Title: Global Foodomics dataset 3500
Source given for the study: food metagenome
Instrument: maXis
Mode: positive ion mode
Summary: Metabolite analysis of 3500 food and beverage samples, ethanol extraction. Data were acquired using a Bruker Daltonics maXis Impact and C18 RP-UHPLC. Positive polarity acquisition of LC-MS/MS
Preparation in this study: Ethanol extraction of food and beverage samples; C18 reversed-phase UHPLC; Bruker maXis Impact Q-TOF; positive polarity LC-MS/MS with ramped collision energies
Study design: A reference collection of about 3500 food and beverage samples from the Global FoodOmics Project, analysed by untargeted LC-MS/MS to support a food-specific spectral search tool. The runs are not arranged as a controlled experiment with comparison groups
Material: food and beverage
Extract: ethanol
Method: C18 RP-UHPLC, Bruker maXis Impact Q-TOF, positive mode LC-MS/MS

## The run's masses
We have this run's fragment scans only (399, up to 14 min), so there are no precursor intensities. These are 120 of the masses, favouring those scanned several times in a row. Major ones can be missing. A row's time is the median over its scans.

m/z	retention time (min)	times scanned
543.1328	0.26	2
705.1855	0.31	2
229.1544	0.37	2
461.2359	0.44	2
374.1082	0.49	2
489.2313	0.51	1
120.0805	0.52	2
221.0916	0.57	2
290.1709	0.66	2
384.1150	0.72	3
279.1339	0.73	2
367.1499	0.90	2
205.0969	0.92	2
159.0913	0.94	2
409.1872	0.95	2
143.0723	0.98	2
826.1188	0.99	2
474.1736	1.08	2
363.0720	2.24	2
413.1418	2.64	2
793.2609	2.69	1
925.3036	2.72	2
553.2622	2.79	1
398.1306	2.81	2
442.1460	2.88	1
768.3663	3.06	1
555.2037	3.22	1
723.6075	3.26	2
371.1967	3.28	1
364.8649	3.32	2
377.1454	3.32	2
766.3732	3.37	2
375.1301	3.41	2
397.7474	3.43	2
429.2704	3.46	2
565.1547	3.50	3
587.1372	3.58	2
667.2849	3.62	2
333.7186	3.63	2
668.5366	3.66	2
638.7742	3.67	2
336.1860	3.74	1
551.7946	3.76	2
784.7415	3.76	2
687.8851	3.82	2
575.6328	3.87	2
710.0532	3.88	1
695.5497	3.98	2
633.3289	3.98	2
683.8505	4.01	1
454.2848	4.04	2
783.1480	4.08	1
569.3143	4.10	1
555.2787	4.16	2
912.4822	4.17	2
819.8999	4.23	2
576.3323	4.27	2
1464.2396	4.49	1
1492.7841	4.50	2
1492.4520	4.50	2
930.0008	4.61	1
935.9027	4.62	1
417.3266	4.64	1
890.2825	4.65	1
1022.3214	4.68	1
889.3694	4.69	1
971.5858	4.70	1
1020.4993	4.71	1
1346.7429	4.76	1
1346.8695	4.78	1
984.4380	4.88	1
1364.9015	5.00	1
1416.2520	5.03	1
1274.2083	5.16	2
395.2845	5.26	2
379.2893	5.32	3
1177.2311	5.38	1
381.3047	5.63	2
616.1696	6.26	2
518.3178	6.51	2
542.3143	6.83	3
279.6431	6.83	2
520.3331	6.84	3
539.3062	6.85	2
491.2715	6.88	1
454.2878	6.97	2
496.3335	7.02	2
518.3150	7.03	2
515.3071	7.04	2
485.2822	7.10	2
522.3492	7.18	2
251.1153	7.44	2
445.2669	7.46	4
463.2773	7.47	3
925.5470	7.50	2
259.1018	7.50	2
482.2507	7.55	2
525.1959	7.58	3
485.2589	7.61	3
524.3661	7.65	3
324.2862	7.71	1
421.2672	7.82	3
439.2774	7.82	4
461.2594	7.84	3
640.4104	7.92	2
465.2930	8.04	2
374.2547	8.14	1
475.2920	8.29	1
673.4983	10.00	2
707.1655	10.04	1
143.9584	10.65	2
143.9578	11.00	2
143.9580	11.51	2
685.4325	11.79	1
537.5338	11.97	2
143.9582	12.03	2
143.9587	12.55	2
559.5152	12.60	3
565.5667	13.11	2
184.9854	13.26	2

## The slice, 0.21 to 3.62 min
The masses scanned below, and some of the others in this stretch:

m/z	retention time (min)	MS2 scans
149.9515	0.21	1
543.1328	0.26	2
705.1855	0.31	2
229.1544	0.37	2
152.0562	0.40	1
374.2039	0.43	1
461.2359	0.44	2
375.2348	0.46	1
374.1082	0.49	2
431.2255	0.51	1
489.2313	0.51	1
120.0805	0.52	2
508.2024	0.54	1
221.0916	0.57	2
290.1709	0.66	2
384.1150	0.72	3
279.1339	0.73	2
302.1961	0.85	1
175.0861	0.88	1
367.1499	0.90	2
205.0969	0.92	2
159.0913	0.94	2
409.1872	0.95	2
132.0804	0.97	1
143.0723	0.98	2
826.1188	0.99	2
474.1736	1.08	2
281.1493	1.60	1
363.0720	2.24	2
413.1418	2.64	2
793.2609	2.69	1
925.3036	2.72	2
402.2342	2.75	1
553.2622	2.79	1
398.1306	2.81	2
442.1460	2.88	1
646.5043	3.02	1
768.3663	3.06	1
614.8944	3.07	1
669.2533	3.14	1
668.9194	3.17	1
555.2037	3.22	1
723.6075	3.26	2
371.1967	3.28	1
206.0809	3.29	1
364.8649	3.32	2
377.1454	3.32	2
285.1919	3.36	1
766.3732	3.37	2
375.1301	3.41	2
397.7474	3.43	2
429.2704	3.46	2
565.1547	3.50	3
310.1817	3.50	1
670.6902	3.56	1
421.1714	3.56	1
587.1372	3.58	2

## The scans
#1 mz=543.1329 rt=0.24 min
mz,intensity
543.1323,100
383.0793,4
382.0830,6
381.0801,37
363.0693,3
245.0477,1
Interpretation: Best ion formula, uncertain: C21H28NaO15+. Estimated probability 0.66.
Assigned peaks: 543.1323 = C21H28NaO15+ (precursor); 363.0693 = C15H16NaO9+

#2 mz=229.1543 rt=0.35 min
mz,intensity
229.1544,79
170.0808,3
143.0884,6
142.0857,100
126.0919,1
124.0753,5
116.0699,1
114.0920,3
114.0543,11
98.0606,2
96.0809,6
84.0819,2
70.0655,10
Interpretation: Tentatively Tmap, CC(C(=O)N1CCCC1C(=O)[O-])[N+](C)(C)C (C11H21N2O3, [M]+). Estimated probability 0.69.
Ranked candidates: Tmap, CC(C(=O)N1CCCC1C(=O)[O-])[N+](C)(C)C as [M]+ 0.69; C[N+](C)(C)CCC(=O)N1CCCC1C(=O)O as [M]+ (in silico) 0.03; something else 0.28
Assigned peaks: 229.1544 = C11H21N2O3+ (precursor); 142.0857 = C7H12NO2+ (C4H9NO lost); 124.0753 = C7H10NO+; 114.0543 = C5H8NO2+; 96.0809 = C6H10N+; 70.0655 = C4H8N+

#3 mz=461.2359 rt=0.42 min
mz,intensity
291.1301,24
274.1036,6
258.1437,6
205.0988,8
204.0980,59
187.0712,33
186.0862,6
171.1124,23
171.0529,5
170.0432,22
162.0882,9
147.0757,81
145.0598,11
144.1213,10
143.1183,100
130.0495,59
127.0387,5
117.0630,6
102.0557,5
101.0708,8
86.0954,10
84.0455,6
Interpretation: Small ions: 147.0757 C5H11N2O3+, 145.0598 C5H9N2O3+, 143.1183 C7H15N2O+, 130.0495 C5H8NO3+, 102.0557 C4H8NO2+, 101.0708 C4H9N2O+, 86.0954 C5H12N+.

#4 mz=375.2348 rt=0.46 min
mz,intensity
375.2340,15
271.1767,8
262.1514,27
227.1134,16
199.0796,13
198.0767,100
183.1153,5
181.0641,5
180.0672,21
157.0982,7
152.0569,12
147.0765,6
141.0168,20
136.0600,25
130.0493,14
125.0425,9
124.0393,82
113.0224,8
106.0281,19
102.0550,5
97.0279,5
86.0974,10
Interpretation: Small ions: 130.0493 C5H8NO3+, 113.0224 C5H5O3+.

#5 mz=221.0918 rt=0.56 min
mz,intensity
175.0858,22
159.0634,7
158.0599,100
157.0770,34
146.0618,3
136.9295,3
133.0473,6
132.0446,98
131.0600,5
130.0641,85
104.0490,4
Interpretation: Tentatively Oxindolylalanine, NC(CC1C(=O)Nc2ccccc21)C(=O)O (C11H12N2O3, [M+H]+). Estimated probability 0.56.
Ranked candidates for C11H12N2O3 [M+H]+: Oxindolylalanine, NC(CC1C(=O)Nc2ccccc21)C(=O)O 0.56; O=C(O)C1CC2c3ccccc3NOC2N1 0.06; O=C(O)C1CC2(O)c3ccccc3NC2N1 0.05; something else 0.33
Assigned peaks: 175.0858 = C10H11N2O+ (CH2O2 lost); 158.0599 = C10H8NO+ (CH5NO2 lost); 132.0446 = C8H6NO+ (C3H7NO2 lost); 131.0600 = C8H7N2+ (C3H6O3 lost); 130.0641 = C9H8N+ (C2H5NO3 lost)

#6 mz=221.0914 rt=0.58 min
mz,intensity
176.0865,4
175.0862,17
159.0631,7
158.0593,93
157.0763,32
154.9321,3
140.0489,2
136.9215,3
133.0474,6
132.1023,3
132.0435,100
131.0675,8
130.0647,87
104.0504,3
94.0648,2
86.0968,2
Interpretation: Tentatively Oxindolylalanine, NC(CC1C(=O)Nc2ccccc21)C(=O)O (C11H12N2O3, [M+H]+). Estimated probability 0.55.
Ranked candidates for C11H12N2O3 [M+H]+: Oxindolylalanine, NC(CC1C(=O)Nc2ccccc21)C(=O)O 0.55; O=C(O)C1CC2c3ccccc3NOC2N1 0.06; O=C(O)C1CC2(O)c3ccccc3NC2N1 0.05; something else 0.34
Assigned peaks: 175.0862 = C10H11N2O+ (CH2O2 lost); 158.0593 = C10H8NO+ (CH5NO2 lost); 157.0763 = C10H9N2+ (CH2O2 + H2O lost); 132.0435 = C8H6NO+ (C3H7NO2 lost); 130.0647 = C9H8N+ (C2H5NO3 lost)

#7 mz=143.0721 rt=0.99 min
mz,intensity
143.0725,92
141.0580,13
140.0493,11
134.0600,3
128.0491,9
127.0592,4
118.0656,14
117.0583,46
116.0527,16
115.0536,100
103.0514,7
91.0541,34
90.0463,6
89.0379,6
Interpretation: Small ions: 128.0491 C9H6N+, 115.0536 C9H7+, 91.0541 C7H7+, 89.0379 C7H5+.

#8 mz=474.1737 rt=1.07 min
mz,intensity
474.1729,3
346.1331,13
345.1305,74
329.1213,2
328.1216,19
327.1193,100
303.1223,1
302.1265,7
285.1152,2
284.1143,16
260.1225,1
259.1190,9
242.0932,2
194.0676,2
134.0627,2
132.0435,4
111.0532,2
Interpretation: Likely Folinic acid, Nc1nc(=O)c2c([nH]1)NCC(CNc1ccc(C(=O)NC(CCC(=O)O)C(=O)O)cc1)N2C=O (C20H23N7O7, [M+H]+). Estimated probability 0.75. Class: Carboxylic acids and derivatives.
Ranked candidates for C20H23N7O7 [M+H]+: Folinic acid, Nc1nc(=O)c2c([nH]1)NCC(CNc1ccc(C(=O)NC(CCC(=O)O)C(=O)O)cc1)N2C=O 0.75; CN1C(=O)c2nc(N)nc(=O)n2CC1CNc1ccc(C(=O)NC(CCC(=O)O)C(=O)O)cc1 0.05; 10-Formyltetrahydrofolate, Nc1nc2c(c(=O)[nH]1)NC(CN(C=O)c1ccc(C(=O)NC(CCC(=O)O)C(=O)O)cc1)CN2 0.03; something else 0.17
Assigned peaks: 474.1729 = C20H24N7O7+ (precursor); 345.1305 = C15H17N6O4+; 284.1143 = C14H14N5O2+; 259.1190 = C13H15N4O2+

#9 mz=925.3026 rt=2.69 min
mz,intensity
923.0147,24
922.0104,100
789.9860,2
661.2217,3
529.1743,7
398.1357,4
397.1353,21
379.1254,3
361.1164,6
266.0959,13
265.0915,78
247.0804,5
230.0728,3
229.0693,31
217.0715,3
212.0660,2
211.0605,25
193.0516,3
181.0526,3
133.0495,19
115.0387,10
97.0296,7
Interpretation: Best ion formula, uncertain: C35H57O28+. Estimated probability 0.79.
Assigned peaks: 529.1743 = C20H33O16+; 397.1353 = C15H25O12+; 265.0915 = C10H17O8+; 247.0804 = C10H15O7+; 229.0693 = C10H13O6+; 211.0605 = C10H11O5+; 133.0495 = C5H9O4+; 115.0387 = C5H7O3+

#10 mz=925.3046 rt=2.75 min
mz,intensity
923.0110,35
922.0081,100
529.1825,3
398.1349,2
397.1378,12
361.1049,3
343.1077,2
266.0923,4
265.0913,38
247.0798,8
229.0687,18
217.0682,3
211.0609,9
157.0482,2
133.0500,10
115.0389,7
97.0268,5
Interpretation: Best ion formula, uncertain: C35H57O28+. Much of the strong signal is not assigned to this ion.

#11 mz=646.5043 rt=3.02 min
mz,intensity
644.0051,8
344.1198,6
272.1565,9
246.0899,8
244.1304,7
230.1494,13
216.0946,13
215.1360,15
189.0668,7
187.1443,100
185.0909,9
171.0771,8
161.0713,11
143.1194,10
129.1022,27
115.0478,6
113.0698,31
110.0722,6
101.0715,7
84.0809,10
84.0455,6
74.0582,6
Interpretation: Small ions: 101.0715 C4H9N2O+, 84.0809 C5H10N+.

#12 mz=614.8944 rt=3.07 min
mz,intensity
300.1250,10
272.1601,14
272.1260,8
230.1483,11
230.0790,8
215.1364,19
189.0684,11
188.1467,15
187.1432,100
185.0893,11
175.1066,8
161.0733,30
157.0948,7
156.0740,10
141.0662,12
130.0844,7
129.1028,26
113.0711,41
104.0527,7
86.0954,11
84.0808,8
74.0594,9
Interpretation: Small ions: 129.1028 C6H13N2O+, 113.0711 C5H9N2O+, 86.0954 C5H12N+, 84.0808 C5H10N+, 74.0594 C3H8NO+.

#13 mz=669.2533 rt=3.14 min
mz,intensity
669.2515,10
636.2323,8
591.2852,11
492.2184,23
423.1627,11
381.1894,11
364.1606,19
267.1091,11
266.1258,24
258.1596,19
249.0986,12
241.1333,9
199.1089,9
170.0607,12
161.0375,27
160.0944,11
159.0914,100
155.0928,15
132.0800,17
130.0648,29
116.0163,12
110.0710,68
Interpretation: Small ions: 132.0800 C9H10N+, 130.0648 C9H8N+.

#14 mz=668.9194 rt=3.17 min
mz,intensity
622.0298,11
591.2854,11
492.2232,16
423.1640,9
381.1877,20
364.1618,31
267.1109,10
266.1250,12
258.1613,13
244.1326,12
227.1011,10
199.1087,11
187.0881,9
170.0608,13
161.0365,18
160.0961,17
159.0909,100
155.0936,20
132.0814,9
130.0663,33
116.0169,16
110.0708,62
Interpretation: Small ions: 159.0909 C10H11N2+, 132.0814 C9H10N+.

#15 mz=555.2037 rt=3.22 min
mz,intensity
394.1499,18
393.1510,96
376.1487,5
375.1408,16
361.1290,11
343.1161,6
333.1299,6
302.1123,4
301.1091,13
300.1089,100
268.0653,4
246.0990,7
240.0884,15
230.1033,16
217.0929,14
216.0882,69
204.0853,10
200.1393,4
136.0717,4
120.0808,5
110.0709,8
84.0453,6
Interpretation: Mass differences fit C6H10O5 to 393.1510, C6H12O6 to 375.1408.

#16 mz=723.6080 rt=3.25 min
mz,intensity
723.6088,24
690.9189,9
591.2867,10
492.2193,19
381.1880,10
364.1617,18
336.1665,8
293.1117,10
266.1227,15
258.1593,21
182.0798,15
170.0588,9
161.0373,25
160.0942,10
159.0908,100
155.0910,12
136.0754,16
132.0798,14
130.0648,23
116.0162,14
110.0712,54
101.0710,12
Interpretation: Small ions: 159.0908 C10H11N2+, 132.0798 C9H10N+, 130.0648 C9H8N+, 101.0710 C4H9N2O+.

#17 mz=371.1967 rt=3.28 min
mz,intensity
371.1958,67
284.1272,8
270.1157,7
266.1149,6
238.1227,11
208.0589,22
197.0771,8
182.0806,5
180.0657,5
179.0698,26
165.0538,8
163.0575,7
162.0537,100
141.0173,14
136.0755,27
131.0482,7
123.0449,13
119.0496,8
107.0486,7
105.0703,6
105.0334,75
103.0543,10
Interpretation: Best ion formula, uncertain: C21H27N2O4+. Estimated probability 0.53.
Assigned peaks: 371.1958 = C21H27N2O4+ (precursor); 284.1272 = C17H18NO3+ (C4H9NO lost); 238.1227 = C16H16NO+; 208.0589 = C10H10NO4+; 182.0806 = C9H12NO3+; 180.0657 = C9H10NO3+; 179.0698 = C10H11O3+; 165.0538 = C9H9O3+; 162.0537 = C9H8NO2+; 141.0173 = C6H5O4+; 136.0755 = C8H10NO+; 131.0482 = C9H7O+; 119.0496 = C8H7O+; 107.0486 = C7H7O+; 105.0703 = C8H9+; 105.0334 = C7H5O+; 103.0543 = C8H7+

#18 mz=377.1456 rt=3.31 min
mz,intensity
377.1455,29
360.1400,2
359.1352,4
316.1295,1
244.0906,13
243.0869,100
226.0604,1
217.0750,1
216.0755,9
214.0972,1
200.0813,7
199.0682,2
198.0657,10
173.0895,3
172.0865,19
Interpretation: [M+H]+ of Riboflavin (C17H20N4O6); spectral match. Cc1cc2nc3c(=O)[nH]c(=O)nc-3n(CC(O)C(O)C(O)CO)c2cc1C. Compound class: Pteridines and derivatives.
Assigned peaks: 377.1455 = C17H21N4O6+ (precursor); 359.1352 = C17H19N4O5+ (H2O lost); 316.1295 = C16H18N3O4+ (CH3NO2 lost); 226.0604 = C12H8N3O2+; 200.0813 = C11H10N3O+; 198.0657 = C11H8N3O+; 172.0865 = C10H10N3+

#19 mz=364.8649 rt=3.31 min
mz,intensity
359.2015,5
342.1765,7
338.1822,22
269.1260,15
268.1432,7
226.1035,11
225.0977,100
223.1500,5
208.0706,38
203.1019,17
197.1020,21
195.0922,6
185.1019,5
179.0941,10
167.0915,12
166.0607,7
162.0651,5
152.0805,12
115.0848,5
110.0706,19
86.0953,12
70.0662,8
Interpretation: Small ions: 110.0706 C5H8N3+, 86.0953 C5H12N+.

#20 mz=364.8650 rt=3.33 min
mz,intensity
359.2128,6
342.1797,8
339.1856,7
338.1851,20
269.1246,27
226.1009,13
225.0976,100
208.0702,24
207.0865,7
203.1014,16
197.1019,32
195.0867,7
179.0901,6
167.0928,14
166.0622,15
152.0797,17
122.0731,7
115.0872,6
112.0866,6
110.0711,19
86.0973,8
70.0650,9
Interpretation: Small ions: 115.0872 C5H11N2O+, 86.0973 C5H12N+, 70.0650 C4H8N+.

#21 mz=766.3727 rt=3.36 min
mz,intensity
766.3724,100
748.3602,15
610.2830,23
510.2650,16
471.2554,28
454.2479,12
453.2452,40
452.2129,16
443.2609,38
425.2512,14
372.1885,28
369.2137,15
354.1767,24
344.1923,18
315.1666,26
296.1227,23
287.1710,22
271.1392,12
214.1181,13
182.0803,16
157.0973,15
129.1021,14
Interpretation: C33H52N9O12+; most likely C33H51N9O12 as [M+H]+. No structure assigned. Estimated probability 0.89. Class: Polypeptides.
Ranked candidates for C33H51N9O12 [M+H]+: CC(C)C(N)C(=O)NCC(=O)NCC(=O)NC(C(=O)NCC(=O)NC(C(=O)NCC(=O)NCC(=O)NC(Cc1ccc(O)cc1)C(=O)O)C(C)C)C(C)O (in silico) 0.09; CC(C)C(NC(=O)CN)C(=O)NCC(=O)NC(C(=O)NCC(=O)NC(C(=O)NCC(=O)NCC(=O)NC(Cc1ccc(O)cc1)C(=O)O)C(C)C)C(C)O (in silico) 0.03; something else 0.88
Assigned peaks: 766.3724 = C33H52N9O12+ (precursor); 748.3602 = C33H50N9O11+ (H2O lost); 214.1181 = C9H16N3O3+; 182.0803 = C9H12NO3+; 157.0973 = C7H13N2O2+; 129.1021 = C6H13N2O+

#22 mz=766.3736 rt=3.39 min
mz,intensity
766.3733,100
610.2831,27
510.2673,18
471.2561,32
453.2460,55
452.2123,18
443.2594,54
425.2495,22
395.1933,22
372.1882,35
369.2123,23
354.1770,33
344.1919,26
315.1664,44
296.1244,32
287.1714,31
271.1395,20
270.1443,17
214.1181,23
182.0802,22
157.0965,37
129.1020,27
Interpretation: C33H52N9O12+; most likely C33H51N9O12 as [M+H]+. No structure assigned. Estimated probability 0.89. Class: Polypeptides.
Ranked candidates for C33H51N9O12 [M+H]+: CC(C)C(N)C(=O)NCC(=O)NCC(=O)NC(C(=O)NCC(=O)NC(C(=O)NCC(=O)NCC(=O)NC(Cc1ccc(O)cc1)C(=O)O)C(C)C)C(C)O (in silico) 0.09; CC(C)C(NC(=O)CN)C(=O)NCC(=O)NC(C(=O)NCC(=O)NC(C(=O)NCC(=O)NCC(=O)NC(Cc1ccc(O)cc1)C(=O)O)C(C)C)C(C)O (in silico) 0.03; something else 0.88
Assigned peaks: 766.3733 = C33H52N9O12+ (precursor); 214.1181 = C9H16N3O3+; 182.0802 = C9H12NO3+; 157.0965 = C7H13N2O2+; 129.1020 = C6H13N2O+

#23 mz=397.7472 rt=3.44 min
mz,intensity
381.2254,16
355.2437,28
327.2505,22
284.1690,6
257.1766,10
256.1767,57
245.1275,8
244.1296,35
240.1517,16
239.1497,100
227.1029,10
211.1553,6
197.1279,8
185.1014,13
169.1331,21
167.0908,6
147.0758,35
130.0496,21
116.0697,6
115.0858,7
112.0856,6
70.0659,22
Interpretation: Small ions: 147.0758 C5H11N2O3+, 130.0496 C5H8NO3+, 116.0697 C5H10NO2+, 115.0858 C5H11N2O+, 70.0659 C4H8N+.

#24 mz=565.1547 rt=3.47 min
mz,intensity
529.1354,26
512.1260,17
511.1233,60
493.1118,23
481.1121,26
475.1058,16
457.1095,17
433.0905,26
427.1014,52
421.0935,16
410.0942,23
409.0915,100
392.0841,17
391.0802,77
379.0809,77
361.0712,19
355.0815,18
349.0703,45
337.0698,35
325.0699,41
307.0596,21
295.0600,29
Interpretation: Composition C26H29O14+; not identified further. Estimated probability 1.00. Class: Flavonoids.
Assigned peaks: 529.1354 = C26H25O12+ (2 H2O lost); 511.1233 = C26H23O11+ (3 H2O lost); 493.1118 = C26H21O10+; 481.1121 = C25H21O10+; 475.1058 = C19H23O14+ (C7H6 lost); 457.1095 = C23H21O10+; 433.0905 = C24H17O8+; 427.1014 = C22H19O9+; 421.0935 = C23H17O8+; 355.0815 = C19H15O7+; 337.0698 = C19H13O6+; 325.0699 = C18H13O6+; 307.0596 = C18H11O5+; 295.0600 = C17H11O5+

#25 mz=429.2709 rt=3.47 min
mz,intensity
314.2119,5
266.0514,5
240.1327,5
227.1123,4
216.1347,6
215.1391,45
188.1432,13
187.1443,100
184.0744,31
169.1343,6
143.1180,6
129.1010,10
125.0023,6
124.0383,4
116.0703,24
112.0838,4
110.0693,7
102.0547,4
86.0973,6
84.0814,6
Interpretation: Small ions: 169.1343 C9H17N2O+, 143.1180 C7H15N2O+, 116.0703 C5H10NO2+, 86.0973 C5H12N+, 84.0814 C5H10N+.

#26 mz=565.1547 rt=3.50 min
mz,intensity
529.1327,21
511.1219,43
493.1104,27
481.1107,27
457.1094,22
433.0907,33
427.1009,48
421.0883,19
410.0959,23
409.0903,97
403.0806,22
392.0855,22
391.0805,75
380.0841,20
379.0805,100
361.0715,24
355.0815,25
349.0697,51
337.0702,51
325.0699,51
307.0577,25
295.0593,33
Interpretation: Composition C26H29O14+; not identified further. Estimated probability 1.00. Class: Flavonoids.
Assigned peaks: 529.1327 = C26H25O12+ (2 H2O lost); 511.1219 = C26H23O11+ (3 H2O lost); 493.1104 = C26H21O10+; 481.1107 = C25H21O10+; 457.1094 = C23H21O10+; 433.0907 = C24H17O8+; 427.1009 = C22H19O9+; 421.0883 = C23H17O8+; 403.0806 = C23H15O7+; 355.0815 = C19H15O7+; 337.0702 = C19H13O6+; 325.0699 = C18H13O6+; 307.0577 = C18H11O5+; 295.0593 = C17H11O5+

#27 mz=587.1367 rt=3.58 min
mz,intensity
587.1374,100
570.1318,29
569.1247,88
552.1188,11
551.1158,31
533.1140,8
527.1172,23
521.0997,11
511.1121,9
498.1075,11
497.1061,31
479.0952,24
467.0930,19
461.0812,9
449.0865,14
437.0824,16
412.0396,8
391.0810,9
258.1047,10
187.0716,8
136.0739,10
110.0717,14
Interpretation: Likely Schaftoside, O=c1cc(-c2ccc(O)cc2)oc2c(C3OCC(O)C(O)C3O)c(O)c(C3OC(CO)C(O)C(O)C3O)c(O)c12 or a close isomer (C26H28O14, [M+Na]+). Estimated probability 0.71. Class: Flavonoids.
Ranked candidates for C26H28O14 [M+Na]+: Schaftoside, O=c1cc(-c2ccc(O)cc2)oc2c(C3OCC(O)C(O)C3O)c(O)c(C3OC(CO)C(O)C(O)C3O)c(O)c12 0.36; Isoschaftoside, O=c1cc(-c2ccc(O)cc2)oc2c(C3OC(CO)C(O)C(O)C3O)c(O)c(C3OCC(O)C(O)C3O)c(O)c12 0.15; Apigenin 6-C-glucoside 8-C-arabinoside, O=c1cc(-c2ccc(O)cc2)oc2c(C3OC(CO)C(O)C3O)c(O)c(C3OC(CO)C(O)C(O)C3O)c(O)c12 0.11; COc1ccc(-c2cc(=O)c3c(O)c(C4OCC(O)C(O)C4O)c(O)c(C4OCC(O)C(O)C4O)c3o2)cc1O 0.05; O=c1cc(-c2ccc(O)cc2)oc2c(C3OC(CO)C(O)C(O)C3O)c(O)c(C3OC(CO)C(O)C3O)c(O)c12 0.03; something else 0.30
Assigned peaks: 587.1374 = C26H28NaO14+ (precursor); 570.1318 = C26H27NaO13+•; 569.1247 = C26H26NaO13+ (H2O lost); 437.0824 = C21H18NaO9+; 391.0810 = C13H20NaO12+; 258.1047 = C19H14O+•; 187.0716 = C10H12NaO2+

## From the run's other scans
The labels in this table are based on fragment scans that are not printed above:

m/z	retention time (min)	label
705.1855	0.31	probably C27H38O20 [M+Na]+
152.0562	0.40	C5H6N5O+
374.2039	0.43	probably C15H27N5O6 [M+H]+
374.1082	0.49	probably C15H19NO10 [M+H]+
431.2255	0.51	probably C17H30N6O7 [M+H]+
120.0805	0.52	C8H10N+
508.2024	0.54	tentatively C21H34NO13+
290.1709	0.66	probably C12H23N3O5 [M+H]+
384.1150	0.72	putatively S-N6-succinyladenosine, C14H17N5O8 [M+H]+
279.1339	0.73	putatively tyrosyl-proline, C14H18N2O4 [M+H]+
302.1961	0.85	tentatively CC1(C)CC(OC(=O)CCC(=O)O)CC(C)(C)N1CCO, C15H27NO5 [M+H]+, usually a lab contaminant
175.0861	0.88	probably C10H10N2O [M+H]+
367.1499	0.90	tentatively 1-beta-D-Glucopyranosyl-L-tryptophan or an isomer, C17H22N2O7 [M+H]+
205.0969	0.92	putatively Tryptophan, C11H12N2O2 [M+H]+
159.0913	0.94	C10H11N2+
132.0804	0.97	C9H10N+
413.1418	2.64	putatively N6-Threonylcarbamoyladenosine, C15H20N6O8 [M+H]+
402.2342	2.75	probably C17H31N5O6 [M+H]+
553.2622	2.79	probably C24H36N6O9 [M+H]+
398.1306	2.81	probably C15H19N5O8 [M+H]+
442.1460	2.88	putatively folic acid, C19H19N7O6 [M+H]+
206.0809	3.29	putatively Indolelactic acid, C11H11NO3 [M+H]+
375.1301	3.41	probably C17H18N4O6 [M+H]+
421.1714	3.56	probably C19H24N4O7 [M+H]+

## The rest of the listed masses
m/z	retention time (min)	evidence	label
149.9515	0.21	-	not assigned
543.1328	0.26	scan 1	tentatively C21H28NaO15+
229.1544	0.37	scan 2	tentatively Tmap, C11H21N2O3 [M]+
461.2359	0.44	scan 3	not assigned
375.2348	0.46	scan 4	not assigned
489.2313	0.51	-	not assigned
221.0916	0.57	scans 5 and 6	tentatively Oxindolylalanine, C11H12N2O3 [M+H]+
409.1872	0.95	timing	probably [2M+H]+ of the molecule that gives 205.0969 (putatively Tryptophan)
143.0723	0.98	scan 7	not assigned
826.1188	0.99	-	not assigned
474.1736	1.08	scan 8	likely Folinic acid, C20H23N7O7 [M+H]+
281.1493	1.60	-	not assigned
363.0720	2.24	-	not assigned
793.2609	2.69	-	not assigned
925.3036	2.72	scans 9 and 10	tentatively C35H57O28+
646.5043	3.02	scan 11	not assigned
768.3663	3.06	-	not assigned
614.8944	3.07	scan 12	not assigned
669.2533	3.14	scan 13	not assigned
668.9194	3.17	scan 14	not assigned
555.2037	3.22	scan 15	not assigned
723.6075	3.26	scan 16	not assigned
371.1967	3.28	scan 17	tentatively C21H27N2O4+
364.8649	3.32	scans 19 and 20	not assigned
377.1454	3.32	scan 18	putatively Riboflavin, C17H20N4O6 [M+H]+
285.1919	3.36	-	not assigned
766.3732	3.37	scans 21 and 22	probably C33H51N9O12 [M+H]+
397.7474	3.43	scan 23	not assigned
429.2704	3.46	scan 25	not assigned
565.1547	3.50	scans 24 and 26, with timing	probably [M+H]+ of the molecule that gives 587.1372 (likely Schaftoside or an isomer)
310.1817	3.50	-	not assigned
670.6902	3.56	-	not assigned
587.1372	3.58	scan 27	likely Schaftoside or an isomer, C26H28O14 [M+Na]+

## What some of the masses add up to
- At 0.92 min, 2 masses probably come from one molecule, putatively Tryptophan (C11H12N2O2): 205.0969 [M+H]+ and 409.1872 [2M+H]+.
- At 3.58 min, 2 masses probably come from one molecule, likely Schaftoside or an isomer (C26H28O14): 587.1372 [M+Na]+ and 565.1547 [M+H]+.